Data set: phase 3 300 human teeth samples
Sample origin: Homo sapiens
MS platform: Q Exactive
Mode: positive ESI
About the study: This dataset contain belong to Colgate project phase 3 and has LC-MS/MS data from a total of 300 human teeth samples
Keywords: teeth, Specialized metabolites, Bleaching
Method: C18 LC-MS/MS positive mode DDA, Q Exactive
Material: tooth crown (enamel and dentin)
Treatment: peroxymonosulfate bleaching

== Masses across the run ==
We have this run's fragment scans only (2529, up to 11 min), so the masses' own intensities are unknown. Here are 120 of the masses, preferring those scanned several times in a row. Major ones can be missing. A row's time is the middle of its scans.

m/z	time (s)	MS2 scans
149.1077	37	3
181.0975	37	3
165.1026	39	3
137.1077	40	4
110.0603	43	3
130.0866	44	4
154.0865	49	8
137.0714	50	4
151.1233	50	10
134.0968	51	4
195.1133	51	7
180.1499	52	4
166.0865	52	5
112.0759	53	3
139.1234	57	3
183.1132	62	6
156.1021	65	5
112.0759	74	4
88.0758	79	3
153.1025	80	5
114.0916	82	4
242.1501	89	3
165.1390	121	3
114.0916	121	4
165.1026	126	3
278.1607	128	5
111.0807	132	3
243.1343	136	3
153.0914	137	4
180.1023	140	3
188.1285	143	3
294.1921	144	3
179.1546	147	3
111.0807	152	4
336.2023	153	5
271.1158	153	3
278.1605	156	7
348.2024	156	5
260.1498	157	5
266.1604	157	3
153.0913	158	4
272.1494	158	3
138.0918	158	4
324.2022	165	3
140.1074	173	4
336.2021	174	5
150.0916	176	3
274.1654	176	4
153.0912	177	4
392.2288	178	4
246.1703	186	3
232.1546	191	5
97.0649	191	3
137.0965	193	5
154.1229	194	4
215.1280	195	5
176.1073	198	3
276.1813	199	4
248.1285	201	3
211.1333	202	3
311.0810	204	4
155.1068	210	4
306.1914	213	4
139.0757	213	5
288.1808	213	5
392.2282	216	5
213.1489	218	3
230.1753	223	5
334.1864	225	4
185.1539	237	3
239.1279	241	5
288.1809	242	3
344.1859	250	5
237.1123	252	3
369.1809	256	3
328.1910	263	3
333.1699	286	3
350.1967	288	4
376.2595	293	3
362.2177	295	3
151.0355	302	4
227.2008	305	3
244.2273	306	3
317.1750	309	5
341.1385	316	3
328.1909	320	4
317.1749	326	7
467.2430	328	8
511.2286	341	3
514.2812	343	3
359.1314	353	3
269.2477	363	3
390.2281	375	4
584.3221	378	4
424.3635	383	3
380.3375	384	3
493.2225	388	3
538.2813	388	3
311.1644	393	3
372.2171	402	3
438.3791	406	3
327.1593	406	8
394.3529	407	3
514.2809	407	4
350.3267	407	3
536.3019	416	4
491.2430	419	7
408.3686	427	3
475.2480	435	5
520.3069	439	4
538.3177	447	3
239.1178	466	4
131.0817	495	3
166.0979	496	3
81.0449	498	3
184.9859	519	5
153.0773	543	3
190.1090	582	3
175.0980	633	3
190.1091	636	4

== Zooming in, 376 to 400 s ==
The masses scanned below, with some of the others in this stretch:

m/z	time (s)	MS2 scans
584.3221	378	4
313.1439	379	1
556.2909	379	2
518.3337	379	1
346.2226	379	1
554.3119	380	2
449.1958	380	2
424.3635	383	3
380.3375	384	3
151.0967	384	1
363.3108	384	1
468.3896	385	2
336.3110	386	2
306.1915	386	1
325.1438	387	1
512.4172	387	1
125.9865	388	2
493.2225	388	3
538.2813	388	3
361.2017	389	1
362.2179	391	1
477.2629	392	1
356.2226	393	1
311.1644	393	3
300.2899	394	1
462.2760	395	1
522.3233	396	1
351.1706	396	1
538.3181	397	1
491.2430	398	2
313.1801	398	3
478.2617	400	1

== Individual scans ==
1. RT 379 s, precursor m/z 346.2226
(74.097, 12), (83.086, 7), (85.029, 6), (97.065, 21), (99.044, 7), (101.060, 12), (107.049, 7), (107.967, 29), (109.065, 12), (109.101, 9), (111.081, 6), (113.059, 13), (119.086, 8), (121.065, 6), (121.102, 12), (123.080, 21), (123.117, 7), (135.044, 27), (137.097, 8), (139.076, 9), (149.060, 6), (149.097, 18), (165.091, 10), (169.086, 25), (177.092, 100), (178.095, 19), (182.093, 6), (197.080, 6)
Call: Tentative composition C17H32NO6+. Another ion of the same compound would help confirm this.
Peak formulas, by exact mass: 74.097 = C4H12N+ | 83.086 = C6H11+ | 85.029 = C4H5O2+ | 97.065 = C6H9O+ | 99.044 = C5H7O2+ | 101.060 = C5H9O2+ | 107.049 = C7H7O+ | 109.065 = C7H9O+ | 109.101 = C8H13+ | 111.081 = C7H11O+ | 113.059 = C6H9O2+ | 119.086 = C9H11+ | 121.065 = C8H9O+ | 121.102 = C9H13+ | 123.117 = C9H15+ | 135.044 = C8H7O2+ | 137.097 = C9H13O+ | 139.076 = C8H11O2+ | 149.060 = C9H9O2+ | 149.097 = C10H13O+ | 165.091 = C10H13O2+ | 169.086 = C9H13O3+ | 177.092 = C11H13O2+

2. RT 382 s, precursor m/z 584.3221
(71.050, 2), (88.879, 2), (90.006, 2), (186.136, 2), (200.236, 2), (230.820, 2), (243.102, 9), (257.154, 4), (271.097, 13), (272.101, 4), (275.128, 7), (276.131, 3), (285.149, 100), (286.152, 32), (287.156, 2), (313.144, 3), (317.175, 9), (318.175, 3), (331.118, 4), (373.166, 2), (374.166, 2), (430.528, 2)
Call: Tentative composition C33H46NO8+.
Peak formulas, by exact mass: 243.102 = C15H15O3+ | 271.097 = C16H15O4+ | 275.128 = C16H19O4+ | 285.149 = C18H21O3+ | 317.175 = C19H25O4+

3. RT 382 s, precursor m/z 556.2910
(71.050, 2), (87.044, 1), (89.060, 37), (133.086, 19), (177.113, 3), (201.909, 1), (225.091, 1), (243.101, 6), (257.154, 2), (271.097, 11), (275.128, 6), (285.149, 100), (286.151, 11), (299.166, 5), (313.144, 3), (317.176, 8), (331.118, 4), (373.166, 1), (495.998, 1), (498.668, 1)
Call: Ranked ion formulas (unconfirmed): C31H42NO8+ 0.77. If C31H42NO8+: fragment formulas: 331.118 C18H19O6+, 317.176 C19H25O4+, 299.166 C19H23O3+, 285.149 C18H21O3+, 275.128 C16H19O4+, 271.097 C16H15O4+, 243.101 C15H15O3+.

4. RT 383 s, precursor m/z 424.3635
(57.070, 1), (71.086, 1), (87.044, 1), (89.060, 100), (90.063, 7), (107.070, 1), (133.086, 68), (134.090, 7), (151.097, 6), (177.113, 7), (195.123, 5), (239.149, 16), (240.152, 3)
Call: [M+NH4]+ of C22H46O6; probably Laureth-5, CCCCCCCCCCCCOCCOCCOCCOCCOCCO or a near isomer. Class: Organooxygen compounds.
Structure candidates for C22H46O6 [M+NH4]+, most likely first: Laureth-5, CCCCCCCCCCCCOCCOCCOCCOCCOCCO, p=0.49 | CCCCCCCCCCC(C)OCCOCCOCCOCCOCCO, p=0.17 | CCCCCCCCCC(CC)OCCOCCOCCOCCOCCO, p=0.09 | CCCCCCCC(CCCC)OCCOCCOCCOCCOCCO, p=0.04 | none of these, p=0.21
Peak formulas, by exact mass: 151.097 = C6H15O4+ | 195.123 = C8H19O5+ | 239.149 = C10H23O6+

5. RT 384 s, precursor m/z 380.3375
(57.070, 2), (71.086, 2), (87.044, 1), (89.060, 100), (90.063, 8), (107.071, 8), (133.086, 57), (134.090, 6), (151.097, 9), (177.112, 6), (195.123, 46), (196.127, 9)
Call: [M+NH4]+ of C20H42O5; a weak lead is 3,6,9,12-Tetraoxatetracosan-1-ol, CCCCCCCCCCCCOCCOCCOCCOCCO or something close to it. Class: Organooxygen compounds.
Peak formulas, by exact mass: 107.071 = C4H11O3+ | 151.097 = C6H15O4+ | 195.123 = C8H19O5+

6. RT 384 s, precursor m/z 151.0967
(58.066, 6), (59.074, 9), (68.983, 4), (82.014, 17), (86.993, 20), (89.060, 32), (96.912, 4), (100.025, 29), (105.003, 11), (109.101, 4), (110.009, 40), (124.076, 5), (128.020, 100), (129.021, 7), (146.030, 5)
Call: The ion is C6H15O4+. Possibly formed in the source. Much of the strong signal is not assigned to this ion.

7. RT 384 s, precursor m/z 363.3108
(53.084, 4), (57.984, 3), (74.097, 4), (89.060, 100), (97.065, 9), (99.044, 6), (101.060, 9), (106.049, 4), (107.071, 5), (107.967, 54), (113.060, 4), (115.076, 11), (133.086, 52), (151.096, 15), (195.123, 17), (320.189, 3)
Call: Comes out with scan 5, and together they fit one molecule, C20H42O5, as [M+NH4]+ there and [M+H]+ here. [M+H]+ of C20H42O5; a weak lead is 3,6,9,12-Tetraoxatetracosan-1-ol, CCCCCCCCCCCCOCCOCCOCCOCCO or something close to it. Class: Organooxygen compounds.
Peak formulas, by exact mass: 97.065 = C6H9O+ | 99.044 = C5H7O2+ | 101.060 = C5H9O2+ | 107.071 = C4H11O3+ | 115.076 = C6H11O2+ | 151.096 = C6H15O4+ | 195.123 = C8H19O5+

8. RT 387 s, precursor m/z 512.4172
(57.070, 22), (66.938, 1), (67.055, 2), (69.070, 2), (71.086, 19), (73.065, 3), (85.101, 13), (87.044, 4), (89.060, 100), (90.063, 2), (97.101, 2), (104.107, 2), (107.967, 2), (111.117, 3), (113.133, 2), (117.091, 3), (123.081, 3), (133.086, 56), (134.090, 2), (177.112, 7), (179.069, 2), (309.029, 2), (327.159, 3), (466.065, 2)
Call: [M+NH4]+ of C26H54O8; a weak lead is Dodecylheptaglycol, CCCCCCCCCCCCOCCOCCOCCOCCOCCOCCOCCO or something close to it. Class: Organooxygen compounds.
Peak formulas, by exact mass: 57.070 = C4H9+ | 71.086 = C5H11+ | 85.101 = C6H13+ | 87.044 = C4H7O2+ | 89.060 = C4H9O2+ | 133.086 = C6H13O3+ | 177.112 = C8H17O4+

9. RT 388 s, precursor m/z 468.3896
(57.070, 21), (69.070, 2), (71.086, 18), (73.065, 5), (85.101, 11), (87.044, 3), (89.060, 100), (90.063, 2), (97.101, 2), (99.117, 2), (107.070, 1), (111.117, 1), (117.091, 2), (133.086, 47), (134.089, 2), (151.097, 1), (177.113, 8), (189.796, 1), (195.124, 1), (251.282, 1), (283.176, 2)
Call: [M+NH4]+ of C24H50O7; a weak lead is Hexaethylene glycol monododecyl ether, CCCCCCCCCCCCOCCOCCOCCOCCOCCOCCO or something close to it. Class: Organooxygen compounds.
Peak formulas, by exact mass: 57.070 = C4H9+ | 71.086 = C5H11+ | 73.065 = C4H9O+ | 85.101 = C6H13+

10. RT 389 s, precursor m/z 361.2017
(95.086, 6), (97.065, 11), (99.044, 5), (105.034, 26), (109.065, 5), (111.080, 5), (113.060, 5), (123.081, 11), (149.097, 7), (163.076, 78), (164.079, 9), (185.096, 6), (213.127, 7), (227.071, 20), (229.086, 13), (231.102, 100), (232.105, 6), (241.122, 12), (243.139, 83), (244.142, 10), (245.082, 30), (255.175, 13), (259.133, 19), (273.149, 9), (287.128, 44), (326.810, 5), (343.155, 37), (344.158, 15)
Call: Likely formula C21H28O5 ([M+H]+, ion C21H29O5+).
Peak formulas, by exact mass: 95.086 = C7H11+ | 97.065 = C6H9O+ | 99.044 = C5H7O2+ | 105.034 = C7H5O+ | 109.065 = C7H9O+ | 111.080 = C7H11O+ | 113.060 = C6H9O2+ | 149.097 = C10H13O+ | 163.076 = C10H11O2+ | 185.096 = C13H13O+ | 213.127 = C15H17O+ | 229.086 = C14H13O3+ | 231.102 = C14H15O3+ | 241.122 = C16H17O2+ | 243.139 = C16H19O2+ | 245.082 = C14H13O4+ | 255.175 = C18H23O+ | 259.133 = C16H19O3+ | 273.149 = C17H21O3+ loss of C4H8O2 | 287.128 = C17H19O4+ loss of C4H10O

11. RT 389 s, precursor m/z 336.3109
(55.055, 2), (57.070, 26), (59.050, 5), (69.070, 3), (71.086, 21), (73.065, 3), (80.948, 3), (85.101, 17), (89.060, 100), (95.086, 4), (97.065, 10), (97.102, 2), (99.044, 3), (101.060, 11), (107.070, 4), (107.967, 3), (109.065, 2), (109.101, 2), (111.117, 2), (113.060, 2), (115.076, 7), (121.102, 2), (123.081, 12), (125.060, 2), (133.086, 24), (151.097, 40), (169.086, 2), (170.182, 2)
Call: [M+NH4]+ of C18H38O4; probably Triethylene Glycol Monododecyl Ether, CCCCCCCCCCCCOCCOCCOCCO or a near isomer. Class: Organooxygen compounds.
Peak formulas, by exact mass: 57.070 = C4H9+ | 59.050 = C3H7O+ | 71.086 = C5H11+ | 85.101 = C6H13+ | 95.086 = C7H11+ | 97.065 = C6H9O+ | 101.060 = C5H9O2+ | 115.076 = C6H11O2+ | 151.097 = C6H15O4+

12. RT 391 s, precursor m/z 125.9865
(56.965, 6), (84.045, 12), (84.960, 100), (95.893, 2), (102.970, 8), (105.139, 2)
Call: Probably not a sample metabolite as such: calcium adduct ion, CaC3H4NO2+.

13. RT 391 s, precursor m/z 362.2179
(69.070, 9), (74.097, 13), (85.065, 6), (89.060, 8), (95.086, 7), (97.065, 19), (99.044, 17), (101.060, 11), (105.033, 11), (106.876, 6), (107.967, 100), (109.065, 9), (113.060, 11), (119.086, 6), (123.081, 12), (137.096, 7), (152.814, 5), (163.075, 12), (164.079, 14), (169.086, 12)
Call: Tentative composition C17H32NO7+.
Peak formulas, by exact mass: 69.070 = C5H9+ | 85.065 = C5H9O+ | 89.060 = C4H9O2+ | 95.086 = C7H11+ | 97.065 = C6H9O+ | 99.044 = C5H7O2+ | 101.060 = C5H9O2+ | 105.033 = C7H5O+ | 109.065 = C7H9O+ | 113.060 = C6H9O2+ | 119.086 = C9H11+ | 137.096 = C9H13O+ | 163.075 = C10H11O2+ | 169.086 = C9H13O3+

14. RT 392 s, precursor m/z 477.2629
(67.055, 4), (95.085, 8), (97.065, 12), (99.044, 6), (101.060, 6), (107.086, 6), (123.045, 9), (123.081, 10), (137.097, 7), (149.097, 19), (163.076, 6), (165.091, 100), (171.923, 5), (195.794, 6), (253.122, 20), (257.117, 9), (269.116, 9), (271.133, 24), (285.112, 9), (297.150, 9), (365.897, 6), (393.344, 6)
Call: Fragments with one fitting formula: 149.097 C10H13O+, 137.097 C9H13O+, 123.045 C7H7O2+, 107.086 C8H11+, 101.060 C5H9O2+, 99.044 C5H7O2+, 97.065 C6H9O+, 95.085 C7H11+.

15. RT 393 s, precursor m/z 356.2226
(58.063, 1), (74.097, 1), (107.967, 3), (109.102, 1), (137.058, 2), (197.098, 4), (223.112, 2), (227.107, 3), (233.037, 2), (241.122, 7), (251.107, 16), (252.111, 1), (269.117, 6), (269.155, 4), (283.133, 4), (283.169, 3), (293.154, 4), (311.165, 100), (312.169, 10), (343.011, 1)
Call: Ranked ion formulas (unconfirmed): C22H30NO3+ 0.69. If right, neutral C22H29NO3, [M+H]+. If C22H30NO3+: assigned ions: 311.165 C20H23O3+, 269.117 C17H17O3+, 241.122 C16H17O2+. Mass differences fit C2H7N to 311.165.

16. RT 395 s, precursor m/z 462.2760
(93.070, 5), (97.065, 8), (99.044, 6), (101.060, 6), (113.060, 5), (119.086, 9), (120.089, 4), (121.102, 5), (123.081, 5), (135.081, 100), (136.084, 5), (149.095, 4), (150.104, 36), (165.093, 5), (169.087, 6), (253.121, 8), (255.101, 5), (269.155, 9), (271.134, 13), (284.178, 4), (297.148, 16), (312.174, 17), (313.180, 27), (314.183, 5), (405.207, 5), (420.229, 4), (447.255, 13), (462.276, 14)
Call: Ranked ion formulas (unconfirmed): C28H36N3O3+ 0.68. If right, neutral C28H35N3O3, [M+H]+. If C28H36N3O3+: assigned product ions: 420.229 C25H30N3O3+, 313.180 C20H25O3+, 297.148 C19H21O3+, 271.134 C17H19O3+, 269.155 C18H21O2+, 255.101 C16H15O3+, 169.087 C9H13O3+, 135.081 C9H11O+, 121.102 C9H13+, 119.086 C9H11+, 113.060 C6H9O2+, 101.060 C5H9O2+, 99.044 C5H7O2+, 97.065 C6H9O+, 93.070 C7H9+.

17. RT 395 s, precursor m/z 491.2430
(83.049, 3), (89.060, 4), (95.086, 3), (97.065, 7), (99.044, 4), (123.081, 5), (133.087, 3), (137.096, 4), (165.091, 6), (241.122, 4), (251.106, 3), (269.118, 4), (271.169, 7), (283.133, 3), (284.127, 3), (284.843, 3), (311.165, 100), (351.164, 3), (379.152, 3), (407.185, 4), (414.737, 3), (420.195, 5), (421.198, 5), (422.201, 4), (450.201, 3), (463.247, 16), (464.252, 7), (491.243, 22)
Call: Tentative composition C30H35O6+. This scan alone may not settle the call.
Structure candidates for C30H34O6 [M+H]+, most likely first: di-O-allylmangostin, C=CCOc1cc2oc3cc(OCC=C)c(OC)c(CC=C(C)C)c3c(=O)c2c(O)c1CC=C(C)C, p=0.29 | none of these, p=0.71
Peak formulas, by exact mass: 97.065 = C6H9O+ | 165.091 = C10H13O2+ | 271.169 = C18H23O2+ | 311.165 = C20H23O3+ | 491.243 = C30H35O6+ precursor

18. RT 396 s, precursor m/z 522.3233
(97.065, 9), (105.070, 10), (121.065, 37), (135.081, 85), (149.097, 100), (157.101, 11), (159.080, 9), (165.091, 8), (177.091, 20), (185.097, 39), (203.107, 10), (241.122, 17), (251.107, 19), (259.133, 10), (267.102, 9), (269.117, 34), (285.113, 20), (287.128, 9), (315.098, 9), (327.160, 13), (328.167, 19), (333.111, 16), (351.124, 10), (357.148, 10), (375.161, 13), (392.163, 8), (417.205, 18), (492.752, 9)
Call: Tentative composition C32H44NO5+.
Peak formulas, by exact mass: 97.065 = C6H9O+ | 105.070 = C8H9+ | 121.065 = C8H9O+ | 135.081 = C9H11O+ | 149.097 = C10H13O+ | 157.101 = C12H13+ | 159.080 = C11H11O+ | 165.091 = C10H13O2+ | 177.091 = C11H13O2+ | 185.097 = C13H13O+ | 203.107 = C13H15O2+ | 241.122 = C16H17O2+ | 251.107 = C17H15O2+ | 259.133 = C16H19O3+ | 267.102 = C17H15O3+ | 269.117 = C17H17O3+ | 285.113 = C17H17O4+ | 287.128 = C17H19O4+ | 327.160 = C20H23O4+ | 328.167 = C20H24O4+• | 351.124 = C21H19O5+

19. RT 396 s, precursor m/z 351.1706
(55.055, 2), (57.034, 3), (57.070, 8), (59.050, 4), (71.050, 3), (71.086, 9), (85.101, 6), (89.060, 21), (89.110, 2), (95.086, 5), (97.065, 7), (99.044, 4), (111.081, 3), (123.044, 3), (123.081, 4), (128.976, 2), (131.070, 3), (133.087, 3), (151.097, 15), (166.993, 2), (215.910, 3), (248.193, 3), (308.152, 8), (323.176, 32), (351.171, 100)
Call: Tentative composition C21H23N2O3+.
Peak formulas, by exact mass: 55.055 = C4H7+ | 57.034 = C3H5O+ | 57.070 = C4H9+ | 59.050 = C3H7O+ | 71.050 = C4H7O+ | 71.086 = C5H11+ | 85.101 = C6H13+ | 95.086 = C7H11+ | 97.065 = C6H9O+ | 99.044 = C5H7O2+ | 111.081 = C7H11O+ | 123.044 = C7H7O2+ | 131.070 = C6H11O3+ | 308.152 = C19H20N2O2+• | 323.176 = C20H23N2O2+ loss of CO | 351.171 = C21H23N2O3+ precursor

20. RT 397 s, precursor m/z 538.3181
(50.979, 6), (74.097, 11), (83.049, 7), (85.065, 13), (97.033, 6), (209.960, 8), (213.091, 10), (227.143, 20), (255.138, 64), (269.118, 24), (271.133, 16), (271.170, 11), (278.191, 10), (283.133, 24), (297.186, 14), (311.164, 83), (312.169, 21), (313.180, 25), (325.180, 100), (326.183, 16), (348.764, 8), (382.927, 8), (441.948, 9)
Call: Fragments with one fitting formula: 85.065 C5H9O+, 83.049 C5H7O+, 74.097 C4H12N+.

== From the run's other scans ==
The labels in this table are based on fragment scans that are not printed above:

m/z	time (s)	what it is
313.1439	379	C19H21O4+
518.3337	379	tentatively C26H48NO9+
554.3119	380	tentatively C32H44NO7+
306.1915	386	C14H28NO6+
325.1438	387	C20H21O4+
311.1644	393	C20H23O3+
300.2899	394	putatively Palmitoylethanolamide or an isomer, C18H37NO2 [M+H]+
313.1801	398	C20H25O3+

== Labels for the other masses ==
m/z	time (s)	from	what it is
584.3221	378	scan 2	tentatively C33H46NO8+
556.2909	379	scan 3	unknown
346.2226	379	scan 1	tentatively C17H32NO6+
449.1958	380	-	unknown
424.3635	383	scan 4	likely Laureth-5 or an isomer, C22H46O6 [M+NH4]+, usually a lab contaminant
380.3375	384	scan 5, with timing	probably [M+NH4]+ of the molecule that gives 363.3108 (tentatively 3,6,9,12-Tetraoxatetracosan-1-ol or an isomer), usually a lab contaminant
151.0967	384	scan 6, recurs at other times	probably C6H15O4+ (the spectrum may be mixed) (perhaps background, or a peak's tail)
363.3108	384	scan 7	tentatively 3,6,9,12-Tetraoxatetracosan-1-ol or an isomer, C20H42O5 [M+H]+, usually a lab contaminant
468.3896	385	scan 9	tentatively Hexaethylene glycol monododecyl ether or an isomer, C24H50O7 [M+NH4]+, usually a lab contaminant
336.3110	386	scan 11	likely Triethylene Glycol Monododecyl Ether or an isomer, C18H38O4 [M+NH4]+, usually a lab contaminant
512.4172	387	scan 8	tentatively Dodecylheptaglycol or an isomer, C26H54O8 [M+NH4]+, usually a lab contaminant
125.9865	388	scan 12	probably a calcium adduct ion
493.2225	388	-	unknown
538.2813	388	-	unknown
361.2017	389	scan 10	probably C21H28O5 [M+H]+
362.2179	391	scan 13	tentatively C17H32NO7+
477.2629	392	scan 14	unknown
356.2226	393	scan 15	unknown
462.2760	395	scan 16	unknown
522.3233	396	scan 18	tentatively C32H44NO5+
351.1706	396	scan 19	tentatively C21H23N2O3+
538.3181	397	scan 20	unknown
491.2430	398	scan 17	tentatively C30H35O6+
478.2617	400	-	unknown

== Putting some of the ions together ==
- At 384 s, 2 masses probably come from one molecule, tentatively 3,6,9,12-Tetraoxatetracosan-1-ol or an isomer (C20H42O5), usually a lab contaminant: 363.3108 [M+H]+ and 380.3375 [M+NH4]+.